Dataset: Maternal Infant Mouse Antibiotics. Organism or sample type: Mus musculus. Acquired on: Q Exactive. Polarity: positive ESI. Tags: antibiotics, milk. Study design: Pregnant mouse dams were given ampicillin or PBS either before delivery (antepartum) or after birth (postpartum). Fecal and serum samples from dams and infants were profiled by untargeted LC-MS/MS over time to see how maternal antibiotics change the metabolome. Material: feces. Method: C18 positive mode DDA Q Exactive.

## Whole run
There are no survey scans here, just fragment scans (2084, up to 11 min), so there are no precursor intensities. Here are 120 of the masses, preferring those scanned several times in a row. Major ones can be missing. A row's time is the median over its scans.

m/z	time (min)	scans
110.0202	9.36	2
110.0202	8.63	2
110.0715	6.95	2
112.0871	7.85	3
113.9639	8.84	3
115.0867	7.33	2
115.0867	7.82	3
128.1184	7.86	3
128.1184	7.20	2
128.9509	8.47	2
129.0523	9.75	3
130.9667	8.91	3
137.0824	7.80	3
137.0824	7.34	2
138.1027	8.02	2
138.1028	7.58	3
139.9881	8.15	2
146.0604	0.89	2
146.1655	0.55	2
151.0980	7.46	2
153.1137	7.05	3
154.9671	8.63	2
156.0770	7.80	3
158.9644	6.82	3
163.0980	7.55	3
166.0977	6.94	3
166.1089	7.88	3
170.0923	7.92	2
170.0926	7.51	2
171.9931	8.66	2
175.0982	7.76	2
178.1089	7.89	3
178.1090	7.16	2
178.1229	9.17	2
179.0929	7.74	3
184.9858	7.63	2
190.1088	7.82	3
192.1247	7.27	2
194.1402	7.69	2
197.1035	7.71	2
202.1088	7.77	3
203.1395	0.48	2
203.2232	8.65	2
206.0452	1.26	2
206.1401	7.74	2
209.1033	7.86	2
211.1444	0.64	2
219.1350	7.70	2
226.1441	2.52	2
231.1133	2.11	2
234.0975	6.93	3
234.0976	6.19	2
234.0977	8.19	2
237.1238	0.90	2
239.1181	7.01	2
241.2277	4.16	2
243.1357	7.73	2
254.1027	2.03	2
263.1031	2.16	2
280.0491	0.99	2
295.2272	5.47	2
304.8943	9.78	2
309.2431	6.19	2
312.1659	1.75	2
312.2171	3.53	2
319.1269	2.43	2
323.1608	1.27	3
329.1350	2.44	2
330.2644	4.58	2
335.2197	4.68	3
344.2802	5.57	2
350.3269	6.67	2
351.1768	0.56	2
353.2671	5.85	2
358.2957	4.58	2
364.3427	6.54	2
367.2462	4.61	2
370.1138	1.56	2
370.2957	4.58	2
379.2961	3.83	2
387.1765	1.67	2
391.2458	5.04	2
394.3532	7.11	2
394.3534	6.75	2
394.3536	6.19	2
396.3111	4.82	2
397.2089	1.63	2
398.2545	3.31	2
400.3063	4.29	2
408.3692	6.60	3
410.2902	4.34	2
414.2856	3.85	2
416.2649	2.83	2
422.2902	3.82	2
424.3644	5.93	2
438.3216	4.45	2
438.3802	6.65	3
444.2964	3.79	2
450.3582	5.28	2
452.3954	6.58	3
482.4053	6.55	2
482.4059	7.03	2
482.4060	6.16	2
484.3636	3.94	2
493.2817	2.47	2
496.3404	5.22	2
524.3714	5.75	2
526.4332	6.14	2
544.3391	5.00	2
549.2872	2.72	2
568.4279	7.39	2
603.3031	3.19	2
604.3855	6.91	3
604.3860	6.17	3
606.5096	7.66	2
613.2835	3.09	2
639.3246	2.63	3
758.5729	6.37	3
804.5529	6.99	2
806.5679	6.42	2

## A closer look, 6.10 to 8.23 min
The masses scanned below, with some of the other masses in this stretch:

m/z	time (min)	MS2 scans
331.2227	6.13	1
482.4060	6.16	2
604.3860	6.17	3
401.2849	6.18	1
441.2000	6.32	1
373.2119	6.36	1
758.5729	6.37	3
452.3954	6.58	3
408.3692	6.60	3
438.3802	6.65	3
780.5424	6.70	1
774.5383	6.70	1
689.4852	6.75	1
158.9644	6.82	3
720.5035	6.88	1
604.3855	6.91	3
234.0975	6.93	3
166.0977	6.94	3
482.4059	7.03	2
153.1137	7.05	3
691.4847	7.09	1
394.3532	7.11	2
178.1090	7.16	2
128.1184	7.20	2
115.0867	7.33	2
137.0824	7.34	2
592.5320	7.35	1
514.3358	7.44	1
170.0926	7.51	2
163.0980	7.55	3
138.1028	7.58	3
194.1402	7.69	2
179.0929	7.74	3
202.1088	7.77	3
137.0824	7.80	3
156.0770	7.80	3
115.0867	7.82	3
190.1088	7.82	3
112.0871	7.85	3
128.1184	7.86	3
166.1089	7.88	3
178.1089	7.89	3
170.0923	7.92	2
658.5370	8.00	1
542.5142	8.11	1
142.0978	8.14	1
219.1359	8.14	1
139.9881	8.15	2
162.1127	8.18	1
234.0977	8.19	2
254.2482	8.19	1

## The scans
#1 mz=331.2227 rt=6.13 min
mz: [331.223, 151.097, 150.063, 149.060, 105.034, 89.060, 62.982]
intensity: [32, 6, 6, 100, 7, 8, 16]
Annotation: Formula candidates: C16H31N2O5+, score 0.51. If right, neutral C16H30N2O5, [M+H]+. Under C16H31N2O5+: assigned product ions: 151.097 C6H15O4+, 149.060 C9H9O2+, 105.034 C7H5O+, 89.060 C4H9O2+.

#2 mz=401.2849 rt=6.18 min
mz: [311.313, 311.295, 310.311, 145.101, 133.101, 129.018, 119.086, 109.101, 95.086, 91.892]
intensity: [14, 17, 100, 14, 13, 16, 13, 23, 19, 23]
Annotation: Low-mass fragments fit 145.101 C11H13+, 133.101 C10H13+, 129.018 C5H5O4+, 119.086 C9H11+, 109.101 C8H13+, 95.086 C7H11+.

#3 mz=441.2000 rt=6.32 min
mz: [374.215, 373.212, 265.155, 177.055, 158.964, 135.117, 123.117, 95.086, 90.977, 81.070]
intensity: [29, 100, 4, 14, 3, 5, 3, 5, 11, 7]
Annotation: Low-mass fragments fit 95.086 C7H11+, 81.070 C6H9+.

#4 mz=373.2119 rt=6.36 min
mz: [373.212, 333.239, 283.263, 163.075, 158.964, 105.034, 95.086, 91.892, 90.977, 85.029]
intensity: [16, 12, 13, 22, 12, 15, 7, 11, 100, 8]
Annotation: Low-mass fragments fit 95.086 C7H11+, 85.029 C4H5O2+.

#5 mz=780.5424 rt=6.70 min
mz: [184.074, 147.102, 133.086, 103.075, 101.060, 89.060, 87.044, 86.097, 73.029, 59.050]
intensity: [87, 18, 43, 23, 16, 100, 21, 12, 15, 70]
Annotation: Low-mass fragments fit 147.102 C7H15O3+, 133.086 C6H13O3+, 103.075 C5H11O2+, 101.060 C5H9O2+, 89.060 C4H9O2+, 87.044 C4H7O2+, 86.097 C5H12N+, 73.029 C3H5O2+, 59.050 C3H7O+.

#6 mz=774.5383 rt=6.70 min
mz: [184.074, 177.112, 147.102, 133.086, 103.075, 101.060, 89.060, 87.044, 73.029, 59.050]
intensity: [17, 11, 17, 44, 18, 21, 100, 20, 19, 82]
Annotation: Low-mass fragments fit 147.102 C7H15O3+, 133.086 C6H13O3+, 103.075 C5H11O2+, 101.060 C5H9O2+, 89.060 C4H9O2+, 87.044 C4H7O2+, 73.029 C3H5O2+, 59.050 C3H7O+.

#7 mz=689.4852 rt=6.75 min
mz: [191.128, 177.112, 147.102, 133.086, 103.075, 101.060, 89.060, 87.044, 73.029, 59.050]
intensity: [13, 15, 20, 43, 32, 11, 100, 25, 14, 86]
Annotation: Formula candidates: C37H69O11+, score 0.48. Low-mass fragments fit 147.102 C7H15O3+, 133.086 C6H13O3+, 103.075 C5H11O2+, 101.060 C5H9O2+, 89.060 C4H9O2+, 87.044 C4H7O2+, 73.029 C3H5O2+, 59.050 C3H7O+.

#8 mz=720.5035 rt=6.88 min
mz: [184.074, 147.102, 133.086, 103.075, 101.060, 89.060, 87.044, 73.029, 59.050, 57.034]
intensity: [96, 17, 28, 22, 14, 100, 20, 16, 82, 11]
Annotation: Low-mass fragments fit 147.102 C7H15O3+, 133.086 C6H13O3+, 103.075 C5H11O2+, 101.060 C5H9O2+, 89.060 C4H9O2+, 87.044 C4H7O2+, 73.029 C3H5O2+, 59.050 C3H7O+.

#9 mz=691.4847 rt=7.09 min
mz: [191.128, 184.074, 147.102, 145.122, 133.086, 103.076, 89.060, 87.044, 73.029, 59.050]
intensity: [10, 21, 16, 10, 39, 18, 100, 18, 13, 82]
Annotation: Low-mass fragments fit 147.102 C7H15O3+, 145.122 C8H17O2+, 133.086 C6H13O3+, 103.076 C5H11O2+, 89.060 C4H9O2+, 87.044 C4H7O2+, 73.029 C3H5O2+, 59.050 C3H7O+.

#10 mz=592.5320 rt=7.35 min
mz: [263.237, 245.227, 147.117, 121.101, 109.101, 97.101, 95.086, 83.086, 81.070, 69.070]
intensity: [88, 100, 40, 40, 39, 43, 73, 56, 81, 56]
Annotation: Tentatively CCCCCC=CCC=CCCCCC(CCC(=O)OC)OC(=O)CCCCCCCC=CCCCCCCCC or a related isomer (C37H66O4, [M+NH4]+). (p = 0.50). Likely class: Fatty Acyls.
Peaks:
- 263.237 C18H31O+
- 245.227 C18H29+
- 147.117 C11H15+
- 121.101 C9H13+
- 109.101 C8H13+
- 97.101 C7H13+
- 95.086 C7H11+
- 83.086 C6H11+
- 81.070 C6H9+
- 69.070 C5H9+

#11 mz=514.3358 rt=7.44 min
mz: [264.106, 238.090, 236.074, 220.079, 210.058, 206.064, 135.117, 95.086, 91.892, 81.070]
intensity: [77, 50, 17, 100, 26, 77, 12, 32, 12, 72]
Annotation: Tentative composition C31H48NO3S+. (p = 0.74).
Peaks:
- 264.106 C14H18NO2S+
- 238.090 C12H16NO2S+
- 236.074 C12H14NO2S+
- 220.079 C12H14NOS+
- 210.058 C10H12NO2S+
- 206.064 C11H12NOS+
- 135.117 C10H15+
- 95.086 C7H11+
- 81.070 C6H9+

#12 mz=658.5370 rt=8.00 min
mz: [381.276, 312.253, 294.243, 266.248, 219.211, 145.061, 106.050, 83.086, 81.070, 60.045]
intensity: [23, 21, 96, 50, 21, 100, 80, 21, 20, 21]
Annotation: Tentatively CCCCCCCCCCCCCCCCCCC(=O)OC(CCCCC)CCCCCC(=O)NCC(=O)NC(CO)C(=O)O or a related isomer (C36H68N2O7, [M+NH4]+). (p = 0.52). Likely class: Carboxylic acids and derivatives.
Peaks:
- 312.253 C18H34NO3+
- 294.243 C18H32NO2+
- 266.248 C17H32NO+
- 219.211 C16H27+
- 145.061 C5H9N2O3+
- 106.050 C3H8NO3+
- 83.086 C6H11+
- 81.070 C6H9+
- 60.045 C2H6NO+

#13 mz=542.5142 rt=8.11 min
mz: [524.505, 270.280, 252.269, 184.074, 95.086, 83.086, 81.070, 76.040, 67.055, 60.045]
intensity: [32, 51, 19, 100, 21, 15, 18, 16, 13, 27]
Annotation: Precursor loses H2O to 524.505. Low-mass fragments fit 95.086 C7H11+, 83.086 C6H11+, 81.070 C6H9+, 76.040 C2H6NO2+, 67.055 C5H7+, 60.045 C2H6NO+.

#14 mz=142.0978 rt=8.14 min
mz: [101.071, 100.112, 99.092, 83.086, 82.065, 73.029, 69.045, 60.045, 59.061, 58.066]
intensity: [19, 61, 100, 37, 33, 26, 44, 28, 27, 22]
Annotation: C6H12N3O+; most likely C6H11N3O as [M+H]+. No structure assigned. (p = 0.78).
Peaks:
- 101.071 C4H9N2O+ (loss of C2H3N)
- 99.092 C5H11N2+ (loss of HNCO)
- 82.065 C5H8N+ (loss of CH4N2O)
- 69.045 C3H5N2+ (loss of C3H7NO)
- 60.045 C2H6NO+ (loss of C4H6N2)
- 59.061 C2H7N2+ (loss of C4H5NO)
- 58.066 C3H8N+ (loss of C3H4N2O)

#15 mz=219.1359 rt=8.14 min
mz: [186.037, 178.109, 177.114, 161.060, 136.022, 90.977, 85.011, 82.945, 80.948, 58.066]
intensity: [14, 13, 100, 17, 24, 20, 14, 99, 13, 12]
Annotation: Composition C10H15N6+; not identified further. A better scan would help confirm this.

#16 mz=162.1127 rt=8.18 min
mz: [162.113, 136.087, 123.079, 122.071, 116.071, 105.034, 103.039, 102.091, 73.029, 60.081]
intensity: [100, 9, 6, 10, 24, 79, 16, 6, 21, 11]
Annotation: Precursor loses C2H6O to 116.071, C3H9N to 103.039. Low-mass fragments fit 116.071 C5H10NO2+, 103.039 C4H7O3+, 102.091 C5H12NO+, 73.029 C3H5O2+, 60.081 C3H10N+.

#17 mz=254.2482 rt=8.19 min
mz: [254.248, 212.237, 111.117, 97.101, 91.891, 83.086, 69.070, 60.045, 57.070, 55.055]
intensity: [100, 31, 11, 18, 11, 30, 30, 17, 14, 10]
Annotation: C16H32NO+; most likely C16H31NO as [M+H]+. No structure assigned. (p = 0.79).
Peaks:
- 254.248 precursor
- 212.237 C14H30N+ (loss of C2H2O)
- 111.117 C8H15+ (loss of C8H17NO)
- 97.101 C7H13+ (loss of C9H19NO)
- 83.086 C6H11+ (loss of C10H21NO)
- 69.070 C5H9+ (loss of C11H23NO)
- 60.045 C2H6NO+ (loss of C14H26)
- 57.070 C4H9+ (loss of C12H23NO)
- 55.055 C4H7+ (loss of C12H25NO)

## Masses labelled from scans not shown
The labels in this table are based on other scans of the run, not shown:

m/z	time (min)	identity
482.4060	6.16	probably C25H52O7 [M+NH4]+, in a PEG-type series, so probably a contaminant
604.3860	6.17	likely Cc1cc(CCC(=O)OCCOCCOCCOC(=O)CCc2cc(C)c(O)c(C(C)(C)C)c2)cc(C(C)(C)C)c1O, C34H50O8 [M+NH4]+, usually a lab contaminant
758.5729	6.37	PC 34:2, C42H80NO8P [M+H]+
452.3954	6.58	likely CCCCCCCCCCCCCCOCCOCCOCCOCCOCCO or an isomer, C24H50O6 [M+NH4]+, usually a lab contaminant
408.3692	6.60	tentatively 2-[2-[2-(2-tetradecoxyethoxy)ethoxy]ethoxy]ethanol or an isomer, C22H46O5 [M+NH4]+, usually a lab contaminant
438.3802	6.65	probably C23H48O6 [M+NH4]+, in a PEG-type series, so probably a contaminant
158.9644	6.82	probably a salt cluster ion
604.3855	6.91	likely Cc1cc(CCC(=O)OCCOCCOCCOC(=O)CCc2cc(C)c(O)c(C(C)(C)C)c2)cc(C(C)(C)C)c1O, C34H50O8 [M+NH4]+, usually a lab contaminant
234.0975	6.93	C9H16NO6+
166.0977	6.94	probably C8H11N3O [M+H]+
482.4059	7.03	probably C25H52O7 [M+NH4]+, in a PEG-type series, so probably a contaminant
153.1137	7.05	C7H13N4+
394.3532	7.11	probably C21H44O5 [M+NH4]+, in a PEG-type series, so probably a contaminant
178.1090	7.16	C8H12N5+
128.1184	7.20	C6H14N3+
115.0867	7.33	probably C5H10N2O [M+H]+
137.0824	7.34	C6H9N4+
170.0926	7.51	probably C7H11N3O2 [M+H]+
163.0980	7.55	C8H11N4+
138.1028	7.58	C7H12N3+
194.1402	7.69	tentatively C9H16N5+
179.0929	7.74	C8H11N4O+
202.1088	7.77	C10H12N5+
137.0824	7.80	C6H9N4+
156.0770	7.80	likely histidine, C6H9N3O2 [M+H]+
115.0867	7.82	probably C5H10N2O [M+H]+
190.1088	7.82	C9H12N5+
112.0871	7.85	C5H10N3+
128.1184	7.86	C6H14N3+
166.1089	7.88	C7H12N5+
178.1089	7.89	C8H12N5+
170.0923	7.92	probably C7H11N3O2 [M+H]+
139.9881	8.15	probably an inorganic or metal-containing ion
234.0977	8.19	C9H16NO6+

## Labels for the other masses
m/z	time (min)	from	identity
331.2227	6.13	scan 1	unassigned
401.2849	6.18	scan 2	unassigned
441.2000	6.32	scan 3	unassigned
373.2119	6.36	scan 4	unassigned
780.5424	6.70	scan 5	unassigned
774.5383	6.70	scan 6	unassigned
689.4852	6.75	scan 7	unassigned
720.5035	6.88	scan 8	unassigned
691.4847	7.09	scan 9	unassigned
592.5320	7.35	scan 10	tentatively CCCCCC=CCC=CCCCCC(CCC(=O)OC)OC(=O)CCCCCCCC=CCCCCCCCC or an isomer, C37H66O4 [M+NH4]+
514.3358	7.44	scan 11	tentatively C31H48NO3S+
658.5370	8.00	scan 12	tentatively CCCCCCCCCCCCCCCCCCC(=O)OC(CCCCC)CCCCCC(=O)NCC(=O)NC(CO)C(=O)O or an isomer, C36H68N2O7 [M+NH4]+
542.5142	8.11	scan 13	unassigned
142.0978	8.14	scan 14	probably C6H11N3O [M+H]+
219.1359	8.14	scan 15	probably C10H15N6+
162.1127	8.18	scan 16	unassigned
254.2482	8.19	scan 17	probably C16H31NO [M+H]+